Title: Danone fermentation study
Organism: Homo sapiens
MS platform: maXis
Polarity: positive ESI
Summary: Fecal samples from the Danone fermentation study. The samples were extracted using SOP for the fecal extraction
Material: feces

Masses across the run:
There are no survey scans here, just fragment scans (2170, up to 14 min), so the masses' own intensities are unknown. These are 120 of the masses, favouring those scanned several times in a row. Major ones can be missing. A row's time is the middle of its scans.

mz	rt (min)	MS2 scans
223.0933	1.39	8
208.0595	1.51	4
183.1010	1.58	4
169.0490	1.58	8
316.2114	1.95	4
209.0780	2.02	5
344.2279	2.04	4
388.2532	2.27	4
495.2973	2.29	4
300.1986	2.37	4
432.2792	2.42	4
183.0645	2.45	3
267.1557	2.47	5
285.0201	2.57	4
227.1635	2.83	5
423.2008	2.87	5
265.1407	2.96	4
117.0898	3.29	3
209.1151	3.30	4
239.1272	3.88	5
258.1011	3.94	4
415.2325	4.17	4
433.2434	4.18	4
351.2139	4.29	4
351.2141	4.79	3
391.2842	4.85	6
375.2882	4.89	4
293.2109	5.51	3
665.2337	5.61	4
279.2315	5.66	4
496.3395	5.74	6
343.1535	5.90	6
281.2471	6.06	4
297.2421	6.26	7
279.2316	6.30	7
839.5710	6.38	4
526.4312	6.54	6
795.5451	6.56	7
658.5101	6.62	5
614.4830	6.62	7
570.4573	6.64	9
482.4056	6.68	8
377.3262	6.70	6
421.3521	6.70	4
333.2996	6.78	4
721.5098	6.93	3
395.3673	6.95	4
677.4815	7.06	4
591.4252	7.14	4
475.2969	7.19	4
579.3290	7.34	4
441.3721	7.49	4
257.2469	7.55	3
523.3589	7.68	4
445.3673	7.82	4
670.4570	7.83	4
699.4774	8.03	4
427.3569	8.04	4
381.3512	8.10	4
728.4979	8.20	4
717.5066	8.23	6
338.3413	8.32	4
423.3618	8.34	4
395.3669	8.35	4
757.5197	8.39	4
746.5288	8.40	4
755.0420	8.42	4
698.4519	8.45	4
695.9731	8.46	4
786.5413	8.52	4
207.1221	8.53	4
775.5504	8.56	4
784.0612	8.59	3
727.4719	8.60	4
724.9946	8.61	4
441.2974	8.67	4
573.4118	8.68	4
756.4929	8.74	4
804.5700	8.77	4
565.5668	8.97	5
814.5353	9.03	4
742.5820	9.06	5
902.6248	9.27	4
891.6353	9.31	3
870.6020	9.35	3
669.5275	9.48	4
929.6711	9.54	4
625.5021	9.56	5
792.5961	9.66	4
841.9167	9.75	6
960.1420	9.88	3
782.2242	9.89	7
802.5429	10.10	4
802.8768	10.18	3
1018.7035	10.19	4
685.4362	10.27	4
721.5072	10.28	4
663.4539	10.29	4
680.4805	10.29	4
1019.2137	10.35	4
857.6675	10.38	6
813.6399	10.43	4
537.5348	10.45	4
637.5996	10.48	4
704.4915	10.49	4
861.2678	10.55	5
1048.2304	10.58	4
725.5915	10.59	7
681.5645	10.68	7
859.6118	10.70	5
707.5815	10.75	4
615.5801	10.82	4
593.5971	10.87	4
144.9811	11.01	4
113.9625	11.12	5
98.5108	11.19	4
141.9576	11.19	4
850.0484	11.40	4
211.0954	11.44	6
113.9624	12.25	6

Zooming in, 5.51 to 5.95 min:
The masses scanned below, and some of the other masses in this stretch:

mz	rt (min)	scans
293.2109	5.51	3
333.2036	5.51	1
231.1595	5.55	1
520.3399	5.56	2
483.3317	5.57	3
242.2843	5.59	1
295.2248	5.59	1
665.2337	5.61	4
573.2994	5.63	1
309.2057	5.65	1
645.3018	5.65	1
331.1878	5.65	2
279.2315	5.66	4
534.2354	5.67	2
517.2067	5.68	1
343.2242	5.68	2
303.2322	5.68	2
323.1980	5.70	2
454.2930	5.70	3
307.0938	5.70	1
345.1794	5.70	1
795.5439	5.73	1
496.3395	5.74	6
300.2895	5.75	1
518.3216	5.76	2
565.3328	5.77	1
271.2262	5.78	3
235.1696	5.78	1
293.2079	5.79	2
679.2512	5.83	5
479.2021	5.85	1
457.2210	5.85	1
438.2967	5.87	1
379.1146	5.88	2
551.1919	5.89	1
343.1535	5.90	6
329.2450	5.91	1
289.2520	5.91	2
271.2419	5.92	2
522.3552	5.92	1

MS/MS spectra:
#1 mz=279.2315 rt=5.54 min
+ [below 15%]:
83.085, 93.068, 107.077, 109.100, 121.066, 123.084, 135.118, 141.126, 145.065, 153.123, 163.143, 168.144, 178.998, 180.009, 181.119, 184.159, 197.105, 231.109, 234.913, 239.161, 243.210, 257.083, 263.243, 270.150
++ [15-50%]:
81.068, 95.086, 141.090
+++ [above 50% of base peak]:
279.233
The ion is C18H31O2+.

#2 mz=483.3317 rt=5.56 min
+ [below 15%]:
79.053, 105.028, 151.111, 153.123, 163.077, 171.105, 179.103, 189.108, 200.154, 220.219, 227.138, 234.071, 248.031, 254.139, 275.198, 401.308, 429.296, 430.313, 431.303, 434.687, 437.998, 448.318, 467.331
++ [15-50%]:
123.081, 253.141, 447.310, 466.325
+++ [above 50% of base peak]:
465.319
Ion formula probably C27H47O7+. This scan alone may not settle the call.
Peak formulas, by exact mass: 79.053: C6H7+ | 123.081: C8H11O+ | 151.111: C10H15O+ | 253.141: C14H21O4+ | 275.198: C18H27O2+ | 429.296: C27H41O4+ (3 H2O lost) | 447.310: C27H43O5+ (2 H2O lost) | 465.319: C27H45O6+ (H2O lost)

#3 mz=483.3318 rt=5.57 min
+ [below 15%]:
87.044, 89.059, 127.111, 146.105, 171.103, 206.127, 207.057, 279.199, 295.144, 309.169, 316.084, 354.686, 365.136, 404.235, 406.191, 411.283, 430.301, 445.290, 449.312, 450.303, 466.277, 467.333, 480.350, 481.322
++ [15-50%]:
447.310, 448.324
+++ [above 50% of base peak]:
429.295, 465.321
Ion formula probably C27H47O7+.
Peak formulas, by exact mass: 87.044: C4H7O2+ | 127.111: C8H15O+ | 309.169: C17H25O5+ (C10H22O2 lost) | 429.295: C27H41O4+ (3 H2O lost) | 447.310: C27H43O5+ (2 H2O lost) | 465.321: C27H45O6+ (H2O lost)
Possible structures for C27H46O7 [M+H]+ (probability): CC(C)CCCC(C)C1CCC2C3=CC(O)C4(O)CC(O)C(O)CC4(CO)C3(O)C(O)CC21C: 0.14 | none of these: 0.86

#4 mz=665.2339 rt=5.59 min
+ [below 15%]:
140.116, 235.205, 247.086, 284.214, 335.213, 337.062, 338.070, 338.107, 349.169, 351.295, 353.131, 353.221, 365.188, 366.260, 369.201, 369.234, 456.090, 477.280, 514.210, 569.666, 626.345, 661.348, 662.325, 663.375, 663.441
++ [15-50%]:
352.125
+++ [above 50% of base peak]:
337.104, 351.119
Ranked ion formulas (unconfirmed): C32H42O13P+, score 0.14. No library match.

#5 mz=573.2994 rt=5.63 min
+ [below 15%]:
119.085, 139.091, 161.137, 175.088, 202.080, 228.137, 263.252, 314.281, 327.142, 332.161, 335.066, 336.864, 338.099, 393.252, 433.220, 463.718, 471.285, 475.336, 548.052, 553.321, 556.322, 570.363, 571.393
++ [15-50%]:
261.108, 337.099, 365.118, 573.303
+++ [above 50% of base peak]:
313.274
Tentatively the lipid LPI 16:0 (C25H49O12P, [M+H]+). This scan alone may not settle the call.
Peak formulas, by exact mass: 119.085: C9H11+ | 261.108: C8H22O7P+ | 313.274: C19H37O3+ | 365.118: C11H26O11P+ | 393.252: C23H38O3P+ | 433.220: C17H38O10P+ (C8H12O2 lost) | 573.303: C25H50O12P+ (precursor)

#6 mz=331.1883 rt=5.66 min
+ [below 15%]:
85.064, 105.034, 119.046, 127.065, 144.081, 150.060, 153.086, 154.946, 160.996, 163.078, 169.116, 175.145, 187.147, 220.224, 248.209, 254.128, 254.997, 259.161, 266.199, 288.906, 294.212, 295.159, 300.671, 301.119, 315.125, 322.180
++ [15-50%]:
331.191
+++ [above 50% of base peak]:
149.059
Ion formula probably C20H27O4+. This scan alone may not settle the call.
Peak formulas, by exact mass: 105.034: C7H5O+ | 149.059: C9H9O2+ (C11H18O2 lost) | 331.191: C20H27O4+ (precursor)

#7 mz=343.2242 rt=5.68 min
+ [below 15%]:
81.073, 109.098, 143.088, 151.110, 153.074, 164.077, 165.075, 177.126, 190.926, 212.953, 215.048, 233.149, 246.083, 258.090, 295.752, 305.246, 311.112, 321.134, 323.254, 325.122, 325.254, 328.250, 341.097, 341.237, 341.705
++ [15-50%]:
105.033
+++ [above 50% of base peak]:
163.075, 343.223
Likely Grindelic acid, CC1=CCC2C(C)(C)CCCC2(C)C12CCC(C)(CC(=O)O)O2 (C20H32O3, [M+Na]+). This scan alone may not settle the call.
Peak formulas, by exact mass: 105.033: C7H5O+ | 163.075: C10H11O2+ (C10H21NaO lost) | 343.223: C20H32NaO3+ (precursor)
Possible structures for C20H32O3 [M+Na]+ (probability): Grindelic acid, CC1=CCC2C(C)(C)CCCC2(C)C12CCC(C)(CC(=O)O)O2: 0.74 | none of these: 0.26

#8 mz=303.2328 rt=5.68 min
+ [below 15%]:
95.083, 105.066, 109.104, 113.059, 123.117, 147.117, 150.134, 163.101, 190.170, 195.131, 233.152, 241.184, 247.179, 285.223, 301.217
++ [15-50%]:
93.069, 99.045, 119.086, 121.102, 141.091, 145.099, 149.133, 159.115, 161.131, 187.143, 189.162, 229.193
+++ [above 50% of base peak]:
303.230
Ranked ion formulas (unconfirmed): C20H31O2+, score 0.91. If C20H31O2+: assigned product ions: 233.152 C15H21O2+, 229.193 C17H25+, 189.162 C14H21+, 161.131 C12H17+, 149.133 C11H17+, 147.117 C11H15+, 145.099 C11H13+, 141.091 C8H13O2+, 123.117 C9H15+, 119.086 C9H11+, 113.059 C6H9O2+, 93.069 C7H9+. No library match.

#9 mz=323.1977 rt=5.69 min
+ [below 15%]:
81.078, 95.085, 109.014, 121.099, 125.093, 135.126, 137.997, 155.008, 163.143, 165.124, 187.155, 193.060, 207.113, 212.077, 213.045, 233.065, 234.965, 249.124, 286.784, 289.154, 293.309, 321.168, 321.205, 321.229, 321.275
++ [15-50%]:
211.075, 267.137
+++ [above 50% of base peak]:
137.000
Ion formula probably C15H32O5P+. This scan alone may not settle the call.
Peak formulas, by exact mass: 137.000: C3H6O4P+ (C12H26O lost) | 193.060: C7H14O4P+ (C8H18O lost) | 249.124: C11H22O4P+ (C4H10O lost)
Possible structures for C15H31O5P [M+H]+ (probability): (1-dodecoxy-1-oxopropan-2-yl)phosphonic acid, CCCCCCCCCCCCOC(=O)C(C)P(=O)(O)O: 0.16 | butyl 3-dibutoxyphosphorylpropanoate, CCCCOC(=O)CCP(=O)(OCCCC)OCCCC: 0.04 | (3-dodecoxy-3-oxopropyl)phosphonic acid, CCCCCCCCCCCCOC(=O)CCP(=O)(O)O: 0.03 | butyl 3-[bis[(2-methylpropan-2-yl)oxy]phosphoryl]propanoate, CCCCOC(=O)CCP(=O)(OC(C)(C)C)OC(C)(C)C: 0.03 | none of these: 0.74

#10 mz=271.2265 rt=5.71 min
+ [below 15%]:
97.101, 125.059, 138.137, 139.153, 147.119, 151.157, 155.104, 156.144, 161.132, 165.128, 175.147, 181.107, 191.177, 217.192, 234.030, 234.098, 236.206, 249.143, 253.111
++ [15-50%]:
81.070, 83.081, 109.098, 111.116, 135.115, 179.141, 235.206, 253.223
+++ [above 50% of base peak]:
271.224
Ion formula probably C16H31O3+.

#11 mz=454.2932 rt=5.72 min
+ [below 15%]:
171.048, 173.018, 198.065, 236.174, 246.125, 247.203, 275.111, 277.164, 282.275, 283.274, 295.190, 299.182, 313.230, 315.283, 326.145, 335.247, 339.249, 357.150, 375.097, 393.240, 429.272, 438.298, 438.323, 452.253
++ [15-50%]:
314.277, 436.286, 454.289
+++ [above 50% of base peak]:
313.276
The ion is C21H45NO7P+. This scan alone may not settle the call.

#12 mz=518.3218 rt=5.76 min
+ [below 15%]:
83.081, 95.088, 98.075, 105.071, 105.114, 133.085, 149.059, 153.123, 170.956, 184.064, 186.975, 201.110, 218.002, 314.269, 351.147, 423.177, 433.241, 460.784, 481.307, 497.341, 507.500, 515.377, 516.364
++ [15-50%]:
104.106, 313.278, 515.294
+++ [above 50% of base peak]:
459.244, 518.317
Tentatively the lipid LPC 16:0 (C24H50NO7P, [M+Na]+).

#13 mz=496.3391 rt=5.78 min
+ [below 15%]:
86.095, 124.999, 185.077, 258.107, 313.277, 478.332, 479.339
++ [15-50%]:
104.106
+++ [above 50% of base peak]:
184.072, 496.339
Appears at about the same time as scan 12, and together they fit one molecule, C24H50NO7P, as [M+Na]+ there and [M+H]+ here. Fragments are those of a lysophosphatidylcholine. Mass fits LPC 16:0, C24H50NO7P, as [M+H]+.
Peak formulas, by exact mass: 86.095: C5H12N+ | 104.106: C5H14NO+ | 124.999: C2H6O4P+ | 184.072: C5H15NO4P+ | 496.339: C24H51NO7P+ (precursor)

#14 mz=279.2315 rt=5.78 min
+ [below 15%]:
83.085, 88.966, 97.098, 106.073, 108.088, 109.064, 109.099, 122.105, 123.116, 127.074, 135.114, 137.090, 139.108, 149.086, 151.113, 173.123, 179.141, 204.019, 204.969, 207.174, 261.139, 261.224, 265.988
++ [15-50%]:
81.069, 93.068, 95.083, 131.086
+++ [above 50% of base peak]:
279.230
The ion is C18H31O2+.

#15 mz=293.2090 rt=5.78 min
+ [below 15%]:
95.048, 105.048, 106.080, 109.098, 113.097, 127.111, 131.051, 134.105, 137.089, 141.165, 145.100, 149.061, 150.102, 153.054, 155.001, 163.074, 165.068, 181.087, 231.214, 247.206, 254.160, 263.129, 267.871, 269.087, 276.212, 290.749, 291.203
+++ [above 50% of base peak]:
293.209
Ion formula probably C18H29O3+. This scan alone may not settle the call.

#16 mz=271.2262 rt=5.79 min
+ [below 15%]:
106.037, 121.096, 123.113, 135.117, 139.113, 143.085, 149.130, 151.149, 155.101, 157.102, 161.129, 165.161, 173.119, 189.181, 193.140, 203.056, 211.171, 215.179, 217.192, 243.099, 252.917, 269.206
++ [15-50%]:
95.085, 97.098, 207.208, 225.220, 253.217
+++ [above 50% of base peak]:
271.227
The ion is C16H31O3+.

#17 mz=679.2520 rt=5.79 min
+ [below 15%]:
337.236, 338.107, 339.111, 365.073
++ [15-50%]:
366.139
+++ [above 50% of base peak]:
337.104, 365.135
Ion formula probably C38H40NaO10+. This ion alone may not settle the call.

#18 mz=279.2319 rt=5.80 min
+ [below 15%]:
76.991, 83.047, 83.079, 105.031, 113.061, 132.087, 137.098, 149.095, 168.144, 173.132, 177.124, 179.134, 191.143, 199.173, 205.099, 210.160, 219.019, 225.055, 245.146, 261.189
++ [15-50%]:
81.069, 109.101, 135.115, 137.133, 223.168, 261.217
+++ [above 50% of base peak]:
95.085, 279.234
Neutral losses: C4H8 to 223.168. Small ions: 137.133 C10H17+, 109.101 C8H13+, 81.069 C6H9+. No formula scored well. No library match.

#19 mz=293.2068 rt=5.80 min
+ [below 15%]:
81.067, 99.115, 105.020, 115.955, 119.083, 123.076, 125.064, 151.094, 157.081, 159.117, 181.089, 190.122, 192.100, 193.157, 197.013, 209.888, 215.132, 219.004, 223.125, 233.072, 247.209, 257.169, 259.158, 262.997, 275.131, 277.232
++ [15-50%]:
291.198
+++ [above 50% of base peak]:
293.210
The ion is C16H30NaO3+. This ion alone may not settle the call.

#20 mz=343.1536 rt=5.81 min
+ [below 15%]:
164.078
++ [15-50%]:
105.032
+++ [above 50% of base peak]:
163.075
[M+H]+ of C20H22O5; probably Di(propylene glycol) dibenzoate, CC(COCC(C)OC(=O)c1ccccc1)OC(=O)c1ccccc1 or a near isomer.
Peak formulas, by exact mass: 105.032: C7H5O+ | 163.075: C10H11O2+ (C10H12O3 lost)
Possible structures for C20H22O5 [M+H]+ (probability): Di(propylene glycol) dibenzoate, CC(COCC(C)OC(=O)c1ccccc1)OC(=O)c1ccccc1: 0.34 | 2-(2-benzoyloxypropoxy)propyl benzoate, CC(COC(=O)c1ccccc1)OCC(C)OC(=O)c1ccccc1: 0.11 | 3-(3-benzoyloxypropoxy)propyl benzoate, O=C(OCCCOCCCOC(=O)c1ccccc1)c1ccccc1: 0.10 | 2-(1-benzoyloxypropan-2-yloxy)propyl benzoate, CC(COC(=O)c1ccccc1)OC(C)COC(=O)c1ccccc1: 0.09 | none of these: 0.36

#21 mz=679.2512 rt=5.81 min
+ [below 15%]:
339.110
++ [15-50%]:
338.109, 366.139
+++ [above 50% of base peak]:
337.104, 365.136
C38H40NaO10+; most likely C19H20O5 as [2M+Na]+. No structure assigned. This ion alone may not settle the call.

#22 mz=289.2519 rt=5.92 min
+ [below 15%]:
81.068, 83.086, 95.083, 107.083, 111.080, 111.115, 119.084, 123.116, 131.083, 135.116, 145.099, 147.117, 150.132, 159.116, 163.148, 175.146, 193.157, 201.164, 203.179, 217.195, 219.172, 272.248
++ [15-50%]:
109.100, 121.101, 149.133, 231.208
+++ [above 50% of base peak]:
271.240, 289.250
The ion is C20H33O+.
Peak formulas, by exact mass: 83.086: C6H11+ | 109.100: C8H13+ (C12H20O lost) | 111.080: C7H11O+ (C13H22 lost) | 119.084: C9H11+ (C11H22O lost) | 121.101: C9H13+ (C11H20O lost) | 123.116: C9H15+ (C11H18O lost) | 135.116: C10H15+ (C10H18O lost) | 145.099: C11H13+ (C9H20O lost) | 147.117: C11H15+ (C9H18O lost) | 149.133: C11H17+ (C9H16O lost) | 159.116: C12H15+ (C8H18O lost) | 163.148: C12H19+ (C8H14O lost) | 193.157: C13H21O+ (C7H12 lost) | 201.164: C15H21+ (C5H12O lost) | 203.179: C15H23+ (C5H10O lost) | 217.195: C16H25+ (C4H8O lost) | 219.172: C15H23O+ (C5H10 lost) | 231.208: C17H27+ (C3H6O lost) | 271.240: C20H31+ (H2O lost) | 272.248: C20H32+• | 289.250: C20H33O+ (precursor)

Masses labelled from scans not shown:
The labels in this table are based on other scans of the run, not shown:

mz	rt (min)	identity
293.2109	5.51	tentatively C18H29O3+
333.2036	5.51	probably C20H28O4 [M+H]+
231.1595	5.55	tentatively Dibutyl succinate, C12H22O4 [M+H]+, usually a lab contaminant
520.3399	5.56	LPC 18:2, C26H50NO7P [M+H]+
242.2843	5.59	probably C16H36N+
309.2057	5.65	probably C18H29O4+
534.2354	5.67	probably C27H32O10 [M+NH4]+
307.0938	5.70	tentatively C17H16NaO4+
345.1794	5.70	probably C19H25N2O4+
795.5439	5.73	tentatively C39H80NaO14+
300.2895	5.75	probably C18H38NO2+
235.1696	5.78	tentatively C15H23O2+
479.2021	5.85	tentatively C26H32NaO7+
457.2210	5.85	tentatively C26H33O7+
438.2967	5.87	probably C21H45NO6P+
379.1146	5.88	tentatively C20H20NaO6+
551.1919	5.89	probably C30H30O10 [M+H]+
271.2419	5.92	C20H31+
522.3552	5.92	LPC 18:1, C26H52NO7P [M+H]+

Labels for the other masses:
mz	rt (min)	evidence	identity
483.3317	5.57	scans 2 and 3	tentatively C27H47O7+
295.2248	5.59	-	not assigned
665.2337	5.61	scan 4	not assigned
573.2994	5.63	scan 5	tentatively LPI 16:0, C25H49O12P [M+H]+
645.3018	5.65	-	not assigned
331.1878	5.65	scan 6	tentatively C20H27O4+
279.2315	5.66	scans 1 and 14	probably C18H31O2+
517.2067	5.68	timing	probably [M+H]+ of the molecule that gives 534.2354 (C27H32O10)
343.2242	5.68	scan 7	likely Grindelic acid, C20H32O3 [M+Na]+
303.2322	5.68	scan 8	not assigned
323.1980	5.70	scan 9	tentatively C15H32O5P+
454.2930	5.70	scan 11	probably C21H45NO7P+
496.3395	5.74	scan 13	LPC 16:0, C24H50NO7P [M+H]+
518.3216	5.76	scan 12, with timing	probably [M+Na]+ of the molecule that gives 496.3395 (LPC 16:0)
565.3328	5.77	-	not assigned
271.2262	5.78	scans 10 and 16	tentatively C16H31O3+
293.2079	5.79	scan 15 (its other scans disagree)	tentatively C18H29O3+
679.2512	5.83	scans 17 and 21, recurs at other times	probably C19H20O5 [2M+Na]+ (perhaps background, or a peak's tail)
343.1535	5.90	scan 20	likely Di(propylene glycol) dibenzoate or an isomer, C20H22O5 [M+H]+, usually a lab contaminant
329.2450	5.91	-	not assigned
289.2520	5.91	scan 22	C20H33O+

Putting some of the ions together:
- At 5.67 min, 2 masses probably come from one molecule, C27H32O10: 534.2354 [M+NH4]+ and 517.2067 [M+H]+.
- At 5.74 min, 2 masses probably come from one molecule, LPC 16:0 (C24H50NO7P): 496.3395 [M+H]+ and 518.3216 [M+Na]+.